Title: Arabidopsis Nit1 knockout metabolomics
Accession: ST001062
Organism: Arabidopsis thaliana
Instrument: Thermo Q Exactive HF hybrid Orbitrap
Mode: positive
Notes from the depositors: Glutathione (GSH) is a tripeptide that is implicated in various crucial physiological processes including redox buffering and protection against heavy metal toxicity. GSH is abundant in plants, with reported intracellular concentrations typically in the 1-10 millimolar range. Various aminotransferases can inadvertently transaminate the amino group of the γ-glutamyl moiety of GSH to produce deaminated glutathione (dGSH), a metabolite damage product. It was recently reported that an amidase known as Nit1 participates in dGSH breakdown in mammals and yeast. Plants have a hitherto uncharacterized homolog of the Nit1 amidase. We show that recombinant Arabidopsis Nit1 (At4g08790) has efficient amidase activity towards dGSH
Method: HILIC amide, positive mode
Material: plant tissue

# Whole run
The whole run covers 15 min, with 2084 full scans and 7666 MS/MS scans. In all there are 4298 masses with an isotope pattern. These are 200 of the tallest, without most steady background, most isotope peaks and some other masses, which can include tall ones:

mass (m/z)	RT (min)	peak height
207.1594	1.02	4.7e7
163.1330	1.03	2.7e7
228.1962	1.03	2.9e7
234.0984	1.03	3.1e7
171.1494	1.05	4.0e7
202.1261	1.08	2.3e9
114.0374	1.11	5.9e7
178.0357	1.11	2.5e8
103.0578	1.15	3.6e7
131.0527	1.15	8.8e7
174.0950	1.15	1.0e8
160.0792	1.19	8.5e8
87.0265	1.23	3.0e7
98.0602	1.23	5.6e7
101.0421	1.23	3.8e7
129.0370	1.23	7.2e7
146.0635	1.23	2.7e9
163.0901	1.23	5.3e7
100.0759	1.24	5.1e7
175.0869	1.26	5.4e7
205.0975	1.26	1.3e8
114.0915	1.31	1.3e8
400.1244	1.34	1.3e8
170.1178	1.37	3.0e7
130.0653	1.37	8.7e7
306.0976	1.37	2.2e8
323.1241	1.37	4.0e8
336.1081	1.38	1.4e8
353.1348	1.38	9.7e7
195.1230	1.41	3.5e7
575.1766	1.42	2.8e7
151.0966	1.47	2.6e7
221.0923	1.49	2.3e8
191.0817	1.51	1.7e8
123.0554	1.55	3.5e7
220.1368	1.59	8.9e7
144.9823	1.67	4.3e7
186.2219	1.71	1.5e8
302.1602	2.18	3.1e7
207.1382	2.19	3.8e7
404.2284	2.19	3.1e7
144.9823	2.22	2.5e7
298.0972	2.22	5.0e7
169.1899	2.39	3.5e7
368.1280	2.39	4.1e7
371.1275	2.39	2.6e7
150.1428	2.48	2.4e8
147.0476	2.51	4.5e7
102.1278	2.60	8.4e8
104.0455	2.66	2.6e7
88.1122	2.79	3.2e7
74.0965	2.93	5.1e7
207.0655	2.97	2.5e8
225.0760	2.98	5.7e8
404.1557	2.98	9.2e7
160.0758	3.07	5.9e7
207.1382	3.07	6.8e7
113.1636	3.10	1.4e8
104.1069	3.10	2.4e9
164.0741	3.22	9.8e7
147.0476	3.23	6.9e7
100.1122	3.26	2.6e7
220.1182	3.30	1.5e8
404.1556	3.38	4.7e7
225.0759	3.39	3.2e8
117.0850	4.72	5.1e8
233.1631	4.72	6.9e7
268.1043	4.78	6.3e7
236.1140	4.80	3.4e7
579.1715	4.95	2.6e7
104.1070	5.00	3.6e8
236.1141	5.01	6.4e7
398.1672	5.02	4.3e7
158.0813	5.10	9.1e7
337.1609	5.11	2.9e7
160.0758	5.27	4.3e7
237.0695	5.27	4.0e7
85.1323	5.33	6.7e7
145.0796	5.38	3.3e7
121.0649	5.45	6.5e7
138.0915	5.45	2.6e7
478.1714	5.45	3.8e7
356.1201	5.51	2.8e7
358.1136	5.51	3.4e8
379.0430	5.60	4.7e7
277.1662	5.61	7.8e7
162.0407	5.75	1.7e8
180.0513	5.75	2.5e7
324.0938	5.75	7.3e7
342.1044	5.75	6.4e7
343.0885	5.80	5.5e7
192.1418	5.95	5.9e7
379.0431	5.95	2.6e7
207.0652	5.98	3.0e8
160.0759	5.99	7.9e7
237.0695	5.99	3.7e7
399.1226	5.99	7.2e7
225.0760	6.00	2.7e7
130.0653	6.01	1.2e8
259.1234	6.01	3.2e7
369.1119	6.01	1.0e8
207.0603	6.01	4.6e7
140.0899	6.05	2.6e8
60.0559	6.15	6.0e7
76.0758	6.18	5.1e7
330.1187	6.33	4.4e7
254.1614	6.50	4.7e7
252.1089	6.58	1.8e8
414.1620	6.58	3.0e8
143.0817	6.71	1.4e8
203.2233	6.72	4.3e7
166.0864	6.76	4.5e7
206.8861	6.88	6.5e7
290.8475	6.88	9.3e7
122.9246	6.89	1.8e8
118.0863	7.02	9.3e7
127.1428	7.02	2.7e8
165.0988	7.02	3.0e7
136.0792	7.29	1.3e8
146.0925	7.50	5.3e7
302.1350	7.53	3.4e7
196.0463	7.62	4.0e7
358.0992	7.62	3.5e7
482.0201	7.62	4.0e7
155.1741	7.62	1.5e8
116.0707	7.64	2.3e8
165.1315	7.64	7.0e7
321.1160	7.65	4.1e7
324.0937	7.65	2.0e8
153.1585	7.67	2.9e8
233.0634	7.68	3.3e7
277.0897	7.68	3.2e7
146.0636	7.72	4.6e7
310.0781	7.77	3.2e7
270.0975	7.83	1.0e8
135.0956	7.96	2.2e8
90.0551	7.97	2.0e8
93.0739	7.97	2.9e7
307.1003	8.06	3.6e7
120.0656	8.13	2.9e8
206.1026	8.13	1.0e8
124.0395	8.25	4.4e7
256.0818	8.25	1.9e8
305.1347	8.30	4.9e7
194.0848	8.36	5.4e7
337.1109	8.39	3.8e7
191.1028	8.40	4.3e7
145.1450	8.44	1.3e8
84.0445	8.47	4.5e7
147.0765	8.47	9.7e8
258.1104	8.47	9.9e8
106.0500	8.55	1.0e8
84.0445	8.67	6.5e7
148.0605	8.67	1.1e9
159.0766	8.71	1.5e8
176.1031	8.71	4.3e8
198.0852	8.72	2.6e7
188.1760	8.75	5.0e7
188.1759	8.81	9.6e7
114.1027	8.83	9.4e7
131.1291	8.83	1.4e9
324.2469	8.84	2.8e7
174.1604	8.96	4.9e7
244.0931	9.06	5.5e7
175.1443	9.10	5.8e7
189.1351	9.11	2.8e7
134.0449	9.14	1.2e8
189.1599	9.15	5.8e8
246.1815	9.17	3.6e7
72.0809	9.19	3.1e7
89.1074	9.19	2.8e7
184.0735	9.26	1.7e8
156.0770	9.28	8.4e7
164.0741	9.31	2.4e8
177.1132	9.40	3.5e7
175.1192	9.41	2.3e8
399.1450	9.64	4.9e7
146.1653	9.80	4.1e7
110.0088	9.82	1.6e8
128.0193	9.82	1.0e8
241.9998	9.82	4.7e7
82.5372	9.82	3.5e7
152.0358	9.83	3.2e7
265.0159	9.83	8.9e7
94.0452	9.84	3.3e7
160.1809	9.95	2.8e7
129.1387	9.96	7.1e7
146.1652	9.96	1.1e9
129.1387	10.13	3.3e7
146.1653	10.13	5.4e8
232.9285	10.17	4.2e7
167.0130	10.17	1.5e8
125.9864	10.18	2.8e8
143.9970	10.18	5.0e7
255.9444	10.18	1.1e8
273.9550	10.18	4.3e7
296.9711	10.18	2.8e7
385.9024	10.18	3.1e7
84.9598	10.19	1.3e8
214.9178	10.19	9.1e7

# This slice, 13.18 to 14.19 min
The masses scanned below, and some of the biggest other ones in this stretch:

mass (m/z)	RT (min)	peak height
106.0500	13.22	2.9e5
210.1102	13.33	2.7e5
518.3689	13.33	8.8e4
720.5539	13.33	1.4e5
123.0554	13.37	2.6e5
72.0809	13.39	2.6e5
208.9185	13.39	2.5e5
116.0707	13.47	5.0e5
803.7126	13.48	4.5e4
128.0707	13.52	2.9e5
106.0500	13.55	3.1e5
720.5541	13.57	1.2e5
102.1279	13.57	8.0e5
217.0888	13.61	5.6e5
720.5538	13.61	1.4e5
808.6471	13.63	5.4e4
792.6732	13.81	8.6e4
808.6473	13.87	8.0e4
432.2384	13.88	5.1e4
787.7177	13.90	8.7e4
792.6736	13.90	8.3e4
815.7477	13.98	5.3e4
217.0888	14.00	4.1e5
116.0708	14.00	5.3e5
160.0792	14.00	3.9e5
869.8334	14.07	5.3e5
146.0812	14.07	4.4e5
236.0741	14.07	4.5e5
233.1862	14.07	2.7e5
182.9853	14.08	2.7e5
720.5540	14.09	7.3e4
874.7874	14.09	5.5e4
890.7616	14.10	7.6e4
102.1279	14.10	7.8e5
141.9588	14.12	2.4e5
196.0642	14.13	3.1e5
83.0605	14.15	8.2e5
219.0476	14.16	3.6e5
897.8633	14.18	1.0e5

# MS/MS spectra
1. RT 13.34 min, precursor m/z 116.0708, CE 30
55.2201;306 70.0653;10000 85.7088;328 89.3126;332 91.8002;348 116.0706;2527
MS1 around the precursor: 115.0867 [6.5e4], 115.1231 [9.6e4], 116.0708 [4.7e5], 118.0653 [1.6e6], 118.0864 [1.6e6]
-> Likely Proline, O=C(O)C1CCCN1 (C5H9NO2, [M+H]+). Estimated probability 0.84. Likely class: Carboxylic acids and derivatives. This scan alone may not settle the call.
Ranked candidates for C5H9NO2 [M+H]+:
  Proline, O=C(O)C1CCCN1 (0.84)
  other (0.16)
Assigned peaks:
  m/z 70.0653 C4H8N+ pyrrolinium (proline/pyrrolidine immonium)
  m/z 116.0706 C5H10NO2+ precursor

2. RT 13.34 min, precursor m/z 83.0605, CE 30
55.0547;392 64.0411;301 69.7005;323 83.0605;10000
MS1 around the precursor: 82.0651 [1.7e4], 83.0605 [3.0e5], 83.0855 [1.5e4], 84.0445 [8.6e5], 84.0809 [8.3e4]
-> Composition C4H7N2+; not identified further.

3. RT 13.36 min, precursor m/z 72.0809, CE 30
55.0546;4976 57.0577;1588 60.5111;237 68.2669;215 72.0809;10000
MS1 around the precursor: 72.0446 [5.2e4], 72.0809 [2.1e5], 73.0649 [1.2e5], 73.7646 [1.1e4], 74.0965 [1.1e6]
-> Composition C4H10N+; not identified further. May be an in-source fragment. Estimated probability 1.00.
Assigned peaks:
  m/z 55.0546 C4H7+
  m/z 72.0809 C4H10N+ precursor

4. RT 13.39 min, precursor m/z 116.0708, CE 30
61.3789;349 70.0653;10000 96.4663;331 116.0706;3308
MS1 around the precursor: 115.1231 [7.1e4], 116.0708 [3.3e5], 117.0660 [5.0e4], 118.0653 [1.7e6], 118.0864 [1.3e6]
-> Ion C5H10NO2+, likely [M+H]+ of C5H9NO2; structure open. This scan alone may not settle the call. Estimated probability 0.73.
Ranked candidates for C5H9NO2 [M+H]+:
  Proline, O=C(O)C1CCCN1 (0.32)
  other (0.68)
Assigned peaks:
  m/z 70.0653 C4H8N+
  m/z 116.0706 C5H10NO2+ precursor

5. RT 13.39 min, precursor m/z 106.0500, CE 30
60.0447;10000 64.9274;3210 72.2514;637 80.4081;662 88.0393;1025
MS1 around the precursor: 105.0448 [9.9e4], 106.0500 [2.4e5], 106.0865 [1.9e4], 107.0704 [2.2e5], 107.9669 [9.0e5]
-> [M+H]+ of C3H7NO3; best candidate, uncertain: SERINE, NC(CO)C(=O)O. Estimated probability 0.62. Likely class: Carboxylic acids and derivatives.
Ranked candidates for C3H7NO3 [M+H]+:
  SERINE, NC(CO)C(=O)O (0.62)
  other (0.38)
Assigned peaks:
  m/z 60.0447 C2H6NO+
  m/z 88.0393 C3H6NO2+

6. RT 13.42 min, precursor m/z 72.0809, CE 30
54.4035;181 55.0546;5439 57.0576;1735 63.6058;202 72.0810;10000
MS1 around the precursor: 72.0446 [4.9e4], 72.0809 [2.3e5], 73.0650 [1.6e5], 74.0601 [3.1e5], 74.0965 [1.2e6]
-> Composition C4H10N+; not identified further. May be an in-source fragment. Estimated probability 1.00.
Assigned peaks:
  m/z 55.0546 C4H7+
  m/z 72.0810 C4H10N+ precursor

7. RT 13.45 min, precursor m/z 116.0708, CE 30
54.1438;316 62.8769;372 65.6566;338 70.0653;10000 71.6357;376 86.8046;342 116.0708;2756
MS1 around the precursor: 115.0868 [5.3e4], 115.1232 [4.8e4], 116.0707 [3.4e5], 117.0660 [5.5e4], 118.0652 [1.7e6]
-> Ion C5H10NO2+, likely [M+H]+ of C5H9NO2; structure open. This scan alone may not settle the call. Estimated probability 0.73.
Ranked candidates for C5H9NO2 [M+H]+:
  Proline, O=C(O)C1CCCN1 (0.32)
  other (0.68)
Assigned peaks:
  m/z 70.0653 C4H8N+
  m/z 116.0708 C5H10NO2+ precursor

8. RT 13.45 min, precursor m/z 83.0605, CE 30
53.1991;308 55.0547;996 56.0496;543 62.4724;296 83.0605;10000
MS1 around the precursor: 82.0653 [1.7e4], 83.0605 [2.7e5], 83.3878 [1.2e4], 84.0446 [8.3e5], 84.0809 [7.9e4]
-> Ion C4H7N2+, likely [M+H]+ of C4H6N2; structure open.

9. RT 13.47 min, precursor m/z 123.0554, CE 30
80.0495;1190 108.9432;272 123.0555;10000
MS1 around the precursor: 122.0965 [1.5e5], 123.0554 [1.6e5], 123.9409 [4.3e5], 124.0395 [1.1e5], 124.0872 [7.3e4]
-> [M+H]+ of C6H6N2O; best candidate, uncertain: Nicotinamide, NC(=O)c1cccnc1. This scan alone may not settle the call. Estimated probability 0.56.
Ranked candidates for C6H6N2O [M+H]+:
  Nicotinamide, NC(=O)c1cccnc1 (0.56)
  Isonicotinamide, NC(=O)c1ccncc1 (0.14)
  other (0.30)
Assigned peaks:
  m/z 80.0495 C5H6N+
  m/z 123.0555 C6H7N2O+ precursor

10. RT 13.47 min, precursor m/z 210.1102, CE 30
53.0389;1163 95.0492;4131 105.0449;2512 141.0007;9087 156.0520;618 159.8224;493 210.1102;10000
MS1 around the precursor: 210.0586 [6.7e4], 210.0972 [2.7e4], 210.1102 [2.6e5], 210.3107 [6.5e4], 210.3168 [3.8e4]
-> Composition C9H17NNaO3+; not identified further. Another ion of the same compound would help confirm this.

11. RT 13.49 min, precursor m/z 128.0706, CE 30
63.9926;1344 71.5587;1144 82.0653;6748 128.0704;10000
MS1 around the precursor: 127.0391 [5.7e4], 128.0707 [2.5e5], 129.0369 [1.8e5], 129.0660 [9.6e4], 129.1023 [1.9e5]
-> Ion C6H10NO2+, likely [M+H]+ of C6H9NO2; structure open. This scan alone may not settle the call. Estimated probability 0.78.
Assigned peaks:
  m/z 82.0653 C5H8N+
  m/z 128.0704 C6H10NO2+ precursor

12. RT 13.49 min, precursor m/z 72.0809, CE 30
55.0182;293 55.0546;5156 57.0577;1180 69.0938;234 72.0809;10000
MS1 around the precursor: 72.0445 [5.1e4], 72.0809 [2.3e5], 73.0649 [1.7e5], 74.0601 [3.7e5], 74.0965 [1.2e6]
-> Composition C4H10N+; not identified further. May be an in-source fragment. Estimated probability 1.00.
Assigned peaks:
  m/z 55.0546 C4H7+
  m/z 72.0809 C4H10N+ precursor

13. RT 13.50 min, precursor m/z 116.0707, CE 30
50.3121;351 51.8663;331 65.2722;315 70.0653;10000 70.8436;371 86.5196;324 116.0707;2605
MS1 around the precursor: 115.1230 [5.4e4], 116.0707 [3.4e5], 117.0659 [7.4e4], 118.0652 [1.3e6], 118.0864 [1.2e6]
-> [M+H]+ of C5H9NO2; best candidate, uncertain: Proline, O=C(O)C1CCCN1. This scan alone may not settle the call. Estimated probability 0.68.
Ranked candidates for C5H9NO2 [M+H]+:
  Proline, O=C(O)C1CCCN1 (0.68)
  2-(prop-1-enylamino)acetic acid, CC=CNCC(=O)O (0.07)
  other (0.25)
Assigned peaks:
  m/z 70.0653 C4H8N+
  m/z 116.0707 C5H10NO2+ precursor

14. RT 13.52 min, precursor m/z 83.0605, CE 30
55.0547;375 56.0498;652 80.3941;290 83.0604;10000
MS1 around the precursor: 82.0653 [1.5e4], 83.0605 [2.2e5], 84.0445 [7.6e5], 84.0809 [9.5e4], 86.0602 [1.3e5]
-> Ion C4H7N2+, likely [M+H]+ of C4H6N2; structure open.

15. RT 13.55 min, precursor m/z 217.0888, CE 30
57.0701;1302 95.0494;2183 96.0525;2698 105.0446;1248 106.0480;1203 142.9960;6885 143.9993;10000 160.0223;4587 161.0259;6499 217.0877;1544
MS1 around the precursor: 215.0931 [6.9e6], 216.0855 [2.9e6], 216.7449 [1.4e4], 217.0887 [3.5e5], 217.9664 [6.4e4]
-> Likely magnesium adduct ion: MgC4H16N3O4Na+. Estimated probability 0.55.

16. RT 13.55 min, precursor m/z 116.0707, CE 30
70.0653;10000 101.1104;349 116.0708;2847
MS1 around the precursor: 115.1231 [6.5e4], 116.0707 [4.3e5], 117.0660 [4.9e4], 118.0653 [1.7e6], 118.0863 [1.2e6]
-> Likely Proline, O=C(O)C1CCCN1 (C5H9NO2, [M+H]+). This scan alone may not settle the call. Estimated probability 0.89.
Ranked candidates for C5H9NO2 [M+H]+:
  Proline, O=C(O)C1CCCN1 (0.89)
  other (0.11)
Assigned peaks:
  m/z 70.0653 C4H8N+ pyrrolinium (proline/pyrrolidine immonium)
  m/z 116.0708 C5H10NO2+ precursor

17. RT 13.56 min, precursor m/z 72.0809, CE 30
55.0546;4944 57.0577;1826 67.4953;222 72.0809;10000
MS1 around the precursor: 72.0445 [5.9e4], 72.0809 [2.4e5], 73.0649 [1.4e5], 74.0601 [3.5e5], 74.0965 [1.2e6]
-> Composition C4H10N+; not identified further. May be an in-source fragment. Estimated probability 1.00.
Assigned peaks:
  m/z 55.0546 C4H7+
  m/z 72.0809 C4H10N+ precursor

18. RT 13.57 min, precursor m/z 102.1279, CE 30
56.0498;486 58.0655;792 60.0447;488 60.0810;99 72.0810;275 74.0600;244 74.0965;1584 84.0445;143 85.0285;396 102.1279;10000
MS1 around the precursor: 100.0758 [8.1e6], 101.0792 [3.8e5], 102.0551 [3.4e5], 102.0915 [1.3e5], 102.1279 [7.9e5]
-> [M+H]+ of C6H15N; best candidate, uncertain: Triethylamine, CCN(CC)CC. Estimated probability 0.69.
Ranked candidates for C6H15N [M+H]+:
  Triethylamine, CCN(CC)CC (0.69)
  hexylamine, CCCCCCN (0.05)
  other (0.26)
Assigned peaks:
  m/z 58.0655 C3H8N+
  m/z 60.0810 C3H10N+
  m/z 72.0810 C4H10N+
  m/z 74.0965 C4H12N+
  m/z 102.1279 C6H16N+ precursor

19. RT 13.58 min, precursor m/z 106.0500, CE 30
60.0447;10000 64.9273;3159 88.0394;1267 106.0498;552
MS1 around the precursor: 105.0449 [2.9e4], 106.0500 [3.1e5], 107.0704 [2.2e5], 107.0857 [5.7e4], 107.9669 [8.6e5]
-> [M+H]+ of C3H7NO3; best candidate, uncertain: SERINE, NC(CO)C(=O)O. Estimated probability 0.62.
Ranked candidates for C3H7NO3 [M+H]+:
  SERINE, NC(CO)C(=O)O (0.62)
  other (0.38)
Assigned peaks:
  m/z 60.0447 C2H6NO+
  m/z 88.0394 C3H6NO2+
  m/z 106.0498 C3H8NO3+ precursor

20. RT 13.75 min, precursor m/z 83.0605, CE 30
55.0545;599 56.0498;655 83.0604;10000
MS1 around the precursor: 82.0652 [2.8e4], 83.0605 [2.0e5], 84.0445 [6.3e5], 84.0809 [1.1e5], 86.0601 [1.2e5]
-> Ion C4H7N2+, likely [M+H]+ of C4H6N2; structure open. Estimated probability 0.93.
Ranked candidates for C4H6N2 [M+H]+:
  Fomepizole, Cc1cn[nH]c1 (0.21)
  4-methylimidazole, Cc1cnc[nH]1 (0.05)
  N-methylpyrazole, Cn1cccn1 (0.04)
  5-methyl-1H-pyrazole, Cc1ccn[nH]1 (0.03)
  1-Methylimidazole, Cn1ccnc1 (0.03)
  other (0.64)
Assigned peaks:
  m/z 56.0498 C3H6N+
  m/z 83.0604 C4H7N2+ precursor

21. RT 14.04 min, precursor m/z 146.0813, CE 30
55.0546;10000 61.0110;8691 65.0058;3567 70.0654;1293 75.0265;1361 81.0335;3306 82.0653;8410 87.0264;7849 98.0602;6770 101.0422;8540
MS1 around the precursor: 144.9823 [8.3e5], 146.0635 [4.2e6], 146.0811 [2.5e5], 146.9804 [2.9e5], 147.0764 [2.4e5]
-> [M+H]+ of C6H11NO3; a weak lead is N-Isobutyrylglycine, CC(C)C(=O)NCC(=O)O or something close to it. The spectrum may be mixed.

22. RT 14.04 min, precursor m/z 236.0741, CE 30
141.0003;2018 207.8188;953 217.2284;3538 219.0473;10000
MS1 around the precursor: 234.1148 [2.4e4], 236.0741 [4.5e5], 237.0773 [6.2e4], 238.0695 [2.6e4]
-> Tentative composition C12H14NO2S+. Estimated probability 0.88.
Assigned peaks:
  m/z 141.0003 C6H5O2S+
  m/z 219.0473 C12H11O2S+

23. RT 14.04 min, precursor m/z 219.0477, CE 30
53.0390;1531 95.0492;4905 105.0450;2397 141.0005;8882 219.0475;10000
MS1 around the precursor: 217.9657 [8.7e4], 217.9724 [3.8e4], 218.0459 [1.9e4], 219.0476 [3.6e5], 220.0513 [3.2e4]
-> Likely Diphenylsulfone, O=S(=O)(c1ccccc1)c1ccccc1 (C12H10O2S, [M+H]+). Estimated probability 0.90.
Ranked candidates for C12H10O2S [M+H]+:
  Diphenylsulfone, O=S(=O)(c1ccccc1)c1ccccc1 (0.90)
  other (0.10)
Assigned peaks:
  m/z 53.0390 C4H5+
  m/z 95.0492 C6H7O+
  m/z 141.0005 C6H5O2S+ from *S(=O)(=O)c1ccccc1
  m/z 219.0475 C12H11O2S+ precursor

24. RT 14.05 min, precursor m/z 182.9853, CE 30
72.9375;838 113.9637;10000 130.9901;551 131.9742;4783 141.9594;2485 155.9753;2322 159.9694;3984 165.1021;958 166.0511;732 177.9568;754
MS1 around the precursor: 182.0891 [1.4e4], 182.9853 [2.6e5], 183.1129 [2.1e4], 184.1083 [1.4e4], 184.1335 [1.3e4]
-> Likely inorganic or metal-containing ion. Estimated probability 0.80.

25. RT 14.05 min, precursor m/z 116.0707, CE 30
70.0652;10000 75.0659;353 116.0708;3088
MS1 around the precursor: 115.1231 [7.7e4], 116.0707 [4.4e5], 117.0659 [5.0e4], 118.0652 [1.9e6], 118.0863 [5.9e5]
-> Ion C5H10NO2+, likely [M+H]+ of C5H9NO2; structure open. This scan alone may not settle the call. Estimated probability 0.73.
Ranked candidates for C5H9NO2 [M+H]+:
  Proline, O=C(O)C1CCCN1 (0.32)
  other (0.68)
Assigned peaks:
  m/z 70.0652 C4H8N+
  m/z 116.0708 C5H10NO2+ precursor

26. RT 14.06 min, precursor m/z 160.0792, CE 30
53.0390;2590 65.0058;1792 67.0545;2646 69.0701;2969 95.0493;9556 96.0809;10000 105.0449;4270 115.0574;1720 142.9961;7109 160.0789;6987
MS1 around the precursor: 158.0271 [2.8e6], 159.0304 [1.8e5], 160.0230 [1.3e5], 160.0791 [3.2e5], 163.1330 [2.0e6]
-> [M+H]+ of C7H13NOS; best candidate, uncertain: 6-methylsulfinylhexanenitrile, C[S+]([O-])CCCCCC#N. Estimated probability 0.52.
Ranked candidates for C7H13NOS [M+H]+:
  6-methylsulfinylhexanenitrile, C[S+]([O-])CCCCCC#N (0.52)
  6-(methylthio)hexanenitrile oxide, CSCCCCCC#[N+][O-] (0.07)
  other (0.41)
Assigned peaks:
  m/z 53.0390 C4H5+
  m/z 65.0058 CH5OS+
  m/z 67.0545 C5H7+
  m/z 69.0701 C5H9+
  m/z 95.0493 C6H7O+
  m/z 96.0809 C6H10N+
  m/z 115.0574 C6H11S+
  m/z 160.0789 C7H14NOS+ precursor

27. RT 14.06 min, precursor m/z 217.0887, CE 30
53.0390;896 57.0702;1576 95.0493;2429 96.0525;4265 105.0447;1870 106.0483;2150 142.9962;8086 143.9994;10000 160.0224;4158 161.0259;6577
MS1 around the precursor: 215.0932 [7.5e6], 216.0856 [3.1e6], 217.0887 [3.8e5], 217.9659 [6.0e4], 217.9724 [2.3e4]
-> Likely magnesium adduct ion: MgC4H16N3O4Na+. Estimated probability 0.55.

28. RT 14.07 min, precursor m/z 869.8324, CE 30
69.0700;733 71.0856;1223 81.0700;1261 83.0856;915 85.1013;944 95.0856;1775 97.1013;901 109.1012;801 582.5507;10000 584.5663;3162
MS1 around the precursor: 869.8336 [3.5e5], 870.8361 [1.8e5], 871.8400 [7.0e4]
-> By mass alone: 109.1012 C8H13+, 97.1013 C7H13+, 95.0856 C7H11+, 85.1013 C6H13+, 83.0856 C6H11+, 81.0700 C6H9+, 71.0856 C5H11+, 69.0700 C5H9+. No confident formula. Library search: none.

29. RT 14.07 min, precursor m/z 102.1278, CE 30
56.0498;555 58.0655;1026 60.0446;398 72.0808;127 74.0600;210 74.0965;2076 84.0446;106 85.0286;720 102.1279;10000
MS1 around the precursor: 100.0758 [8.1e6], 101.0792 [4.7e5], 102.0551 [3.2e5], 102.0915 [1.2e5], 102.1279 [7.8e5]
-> [M+H]+ of C6H15N; best candidate, uncertain: Triethylamine, CCN(CC)CC. Estimated probability 0.70. Likely class: Organonitrogen compounds.
Ranked candidates for C6H15N [M+H]+:
  Triethylamine, CCN(CC)CC (0.70)
  hexylamine, CCCCCCN (0.05)
  other (0.25)
Assigned peaks:
  m/z 58.0655 C3H8N+
  m/z 72.0808 C4H10N+
  m/z 74.0965 C4H12N+
  m/z 102.1279 C6H16N+ precursor

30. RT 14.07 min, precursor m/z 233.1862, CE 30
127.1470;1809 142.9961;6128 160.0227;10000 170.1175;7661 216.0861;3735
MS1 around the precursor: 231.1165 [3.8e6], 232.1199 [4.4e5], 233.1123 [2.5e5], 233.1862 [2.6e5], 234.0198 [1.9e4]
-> Tentative composition C11H25N2O3+. Some main peaks are unassigned, so the spectrum may be mixed. The spectrum may be mixed.

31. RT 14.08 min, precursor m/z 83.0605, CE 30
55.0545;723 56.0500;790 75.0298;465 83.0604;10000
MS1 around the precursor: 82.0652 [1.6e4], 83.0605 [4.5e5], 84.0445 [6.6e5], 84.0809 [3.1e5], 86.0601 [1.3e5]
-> Ion C4H7N2+, likely [M+H]+ of C4H6N2; structure open.

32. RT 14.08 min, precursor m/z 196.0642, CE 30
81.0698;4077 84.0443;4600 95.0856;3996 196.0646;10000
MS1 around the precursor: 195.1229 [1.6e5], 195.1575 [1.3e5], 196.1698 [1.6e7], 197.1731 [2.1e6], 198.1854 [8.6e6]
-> Likely MES, O=S(=O)(O)CCN1CCOCC1 (C6H13NO4S, [M+H]+). This scan alone may not settle the call. Estimated probability 0.88. The spectrum may be mixed.
Ranked candidates for C6H13NO4S [M+H]+:
  MES, O=S(=O)(O)CCN1CCOCC1 (0.88)
  other (0.12)
Assigned peaks:
  m/z 81.0698 C6H9+
  m/z 84.0443 C4H6NO+
  m/z 196.0646 C6H14NO4S+ precursor

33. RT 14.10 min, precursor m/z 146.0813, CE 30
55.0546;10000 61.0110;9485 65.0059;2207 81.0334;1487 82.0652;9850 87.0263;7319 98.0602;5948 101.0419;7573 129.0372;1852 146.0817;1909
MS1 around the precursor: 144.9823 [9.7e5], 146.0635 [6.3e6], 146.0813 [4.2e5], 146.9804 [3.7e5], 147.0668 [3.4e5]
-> [M+H]+ of C6H11NO3; a weak lead is N-Isobutyrylglycine, CC(C)C(=O)NCC(=O)O or something close to it. The spectrum may be mixed.

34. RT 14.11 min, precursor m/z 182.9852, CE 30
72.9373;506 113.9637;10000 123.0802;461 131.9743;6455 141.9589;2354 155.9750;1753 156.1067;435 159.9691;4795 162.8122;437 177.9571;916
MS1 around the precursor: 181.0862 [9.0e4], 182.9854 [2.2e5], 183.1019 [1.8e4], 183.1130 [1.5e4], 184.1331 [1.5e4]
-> Likely inorganic or metal-containing ion. Estimated probability 0.80.

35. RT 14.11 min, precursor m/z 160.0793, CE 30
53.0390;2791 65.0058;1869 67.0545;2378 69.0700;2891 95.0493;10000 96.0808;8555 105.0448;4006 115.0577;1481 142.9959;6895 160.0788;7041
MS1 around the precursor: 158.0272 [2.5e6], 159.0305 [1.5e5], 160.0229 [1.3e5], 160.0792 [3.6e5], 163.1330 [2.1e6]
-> [M+H]+ of C7H13NOS; best candidate, uncertain: 6-methylsulfinylhexanenitrile, C[S+]([O-])CCCCCC#N. Estimated probability 0.52.
Ranked candidates for C7H13NOS [M+H]+:
  6-methylsulfinylhexanenitrile, C[S+]([O-])CCCCCC#N (0.52)
  6-(methylthio)hexanenitrile oxide, CSCCCCCC#[N+][O-] (0.07)
  other (0.41)
Assigned peaks:
  m/z 53.0390 C4H5+
  m/z 65.0058 CH5OS+
  m/z 67.0545 C5H7+
  m/z 69.0700 C5H9+
  m/z 95.0493 C6H7O+
  m/z 96.0808 C6H10N+
  m/z 115.0577 C6H11S+
  m/z 160.0788 C7H14NOS+ precursor

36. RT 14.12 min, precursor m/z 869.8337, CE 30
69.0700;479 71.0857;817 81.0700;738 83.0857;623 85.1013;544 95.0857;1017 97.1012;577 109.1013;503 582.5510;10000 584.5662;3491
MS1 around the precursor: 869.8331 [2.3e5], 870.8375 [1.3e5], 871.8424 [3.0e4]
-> By mass alone: 109.1013 C8H13+, 97.1012 C7H13+, 95.0857 C7H11+, 85.1013 C6H13+, 83.0857 C6H11+, 81.0700 C6H9+, 71.0857 C5H11+. No confident formula. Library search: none.

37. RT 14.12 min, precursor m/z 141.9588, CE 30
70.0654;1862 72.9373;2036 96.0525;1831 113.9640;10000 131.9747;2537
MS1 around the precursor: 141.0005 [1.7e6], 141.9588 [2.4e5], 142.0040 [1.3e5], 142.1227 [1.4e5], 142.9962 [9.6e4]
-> Likely inorganic or metal-containing ion. Estimated probability 0.65. The spectrum may be mixed.

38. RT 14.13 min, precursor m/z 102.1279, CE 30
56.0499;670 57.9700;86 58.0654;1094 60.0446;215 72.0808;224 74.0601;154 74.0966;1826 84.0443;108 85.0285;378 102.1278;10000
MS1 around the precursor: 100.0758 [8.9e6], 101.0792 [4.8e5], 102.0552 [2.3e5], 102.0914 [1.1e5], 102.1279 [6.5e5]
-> [M+H]+ of C6H15N; best candidate, uncertain: Triethylamine, CCN(CC)CC. Estimated probability 0.69.
Ranked candidates for C6H15N [M+H]+:
  Triethylamine, CCN(CC)CC (0.69)
  hexylamine, CCCCCCN (0.05)
  other (0.26)
Assigned peaks:
  m/z 58.0654 C3H8N+
  m/z 72.0808 C4H10N+
  m/z 74.0966 C4H12N+
  m/z 102.1278 C6H16N+ precursor

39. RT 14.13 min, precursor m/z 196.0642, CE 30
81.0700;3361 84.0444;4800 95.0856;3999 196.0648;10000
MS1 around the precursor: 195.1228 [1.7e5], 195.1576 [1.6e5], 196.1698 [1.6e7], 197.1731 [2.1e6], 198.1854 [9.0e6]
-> Likely MES, O=S(=O)(O)CCN1CCOCC1 (C6H13NO4S, [M+H]+). This scan alone may not settle the call. Estimated probability 0.88. The spectrum may be mixed.
Ranked candidates for C6H13NO4S [M+H]+:
  MES, O=S(=O)(O)CCN1CCOCC1 (0.88)
  other (0.12)
Assigned peaks:
  m/z 81.0700 C6H9+
  m/z 84.0444 C4H6NO+
  m/z 196.0648 C6H14NO4S+ precursor

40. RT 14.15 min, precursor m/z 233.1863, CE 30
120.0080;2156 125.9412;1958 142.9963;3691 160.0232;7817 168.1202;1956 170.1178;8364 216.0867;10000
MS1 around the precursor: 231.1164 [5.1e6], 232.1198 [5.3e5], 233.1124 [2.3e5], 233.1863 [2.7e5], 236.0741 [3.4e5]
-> Tentative composition C11H25N2O3+. Some main peaks are unassigned, so the spectrum may be mixed.

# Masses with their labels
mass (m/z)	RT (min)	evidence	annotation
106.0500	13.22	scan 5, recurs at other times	tentatively SERINE, C3H7NO3 [M+H]+ (perhaps background, or a peak's tail)
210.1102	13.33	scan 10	probably C9H17NNaO3+
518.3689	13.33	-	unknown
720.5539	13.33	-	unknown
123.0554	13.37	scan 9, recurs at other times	tentatively Nicotinamide, C6H6N2O [M+H]+ (perhaps background, or a peak's tail)
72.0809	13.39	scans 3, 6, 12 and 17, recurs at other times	C4H10N+ (perhaps background, or a peak's tail)
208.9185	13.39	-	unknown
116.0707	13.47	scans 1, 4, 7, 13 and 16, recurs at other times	likely Proline, C5H9NO2 [M+H]+ (perhaps background, or a peak's tail)
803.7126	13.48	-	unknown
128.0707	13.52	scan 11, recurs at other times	probably C6H9NO2 [M+H]+ (perhaps background, or a peak's tail)
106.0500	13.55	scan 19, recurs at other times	tentatively SERINE, C3H7NO3 [M+H]+ (perhaps background, or a peak's tail)
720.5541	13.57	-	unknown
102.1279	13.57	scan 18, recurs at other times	tentatively Triethylamine, C6H15N [M+H]+, usually a lab contaminant (perhaps background, or a peak's tail)
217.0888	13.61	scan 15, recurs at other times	probably a magnesium adduct ion (perhaps background, or a peak's tail)
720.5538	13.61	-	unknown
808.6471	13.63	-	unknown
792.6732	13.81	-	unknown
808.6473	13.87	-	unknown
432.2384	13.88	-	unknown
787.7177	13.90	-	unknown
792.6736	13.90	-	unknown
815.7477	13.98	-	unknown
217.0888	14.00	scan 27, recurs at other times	probably a magnesium adduct ion (perhaps background, or a peak's tail)
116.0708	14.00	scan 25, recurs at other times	probably C5H9NO2 [M+H]+ (perhaps background, or a peak's tail)
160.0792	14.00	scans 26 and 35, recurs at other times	tentatively 6-methylsulfinylhexanenitrile, C7H13NOS [M+H]+ (perhaps background, or a peak's tail)
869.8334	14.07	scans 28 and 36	unknown
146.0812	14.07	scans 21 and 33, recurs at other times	tentatively N-Isobutyrylglycine or an isomer, C6H11NO3 [M+H]+ (the spectrum may be mixed) (perhaps background, or a peak's tail)
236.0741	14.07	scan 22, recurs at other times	tentatively C12H14NO2S+ (perhaps background, or a peak's tail)
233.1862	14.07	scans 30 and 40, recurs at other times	tentatively C11H25N2O3+ (the spectrum may be mixed) (perhaps background, or a peak's tail)
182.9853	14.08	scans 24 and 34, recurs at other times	probably an inorganic or metal-containing ion (perhaps background, or a peak's tail)
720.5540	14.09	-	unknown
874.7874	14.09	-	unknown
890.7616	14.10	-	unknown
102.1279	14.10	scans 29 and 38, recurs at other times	tentatively Triethylamine, C6H15N [M+H]+, usually a lab contaminant (perhaps background, or a peak's tail)
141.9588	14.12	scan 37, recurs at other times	probably an inorganic or metal-containing ion (perhaps background, or a peak's tail)
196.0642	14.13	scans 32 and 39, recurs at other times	likely MES, C6H13NO4S [M+H]+ (the spectrum may be mixed), usually a lab contaminant (perhaps background, or a peak's tail)
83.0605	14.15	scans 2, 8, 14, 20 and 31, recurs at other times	probably C4H6N2 [M+H]+ (perhaps background, or a peak's tail)
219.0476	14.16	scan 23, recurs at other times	likely Diphenylsulfone, C12H10O2S [M+H]+, usually a lab contaminant (perhaps background, or a peak's tail)
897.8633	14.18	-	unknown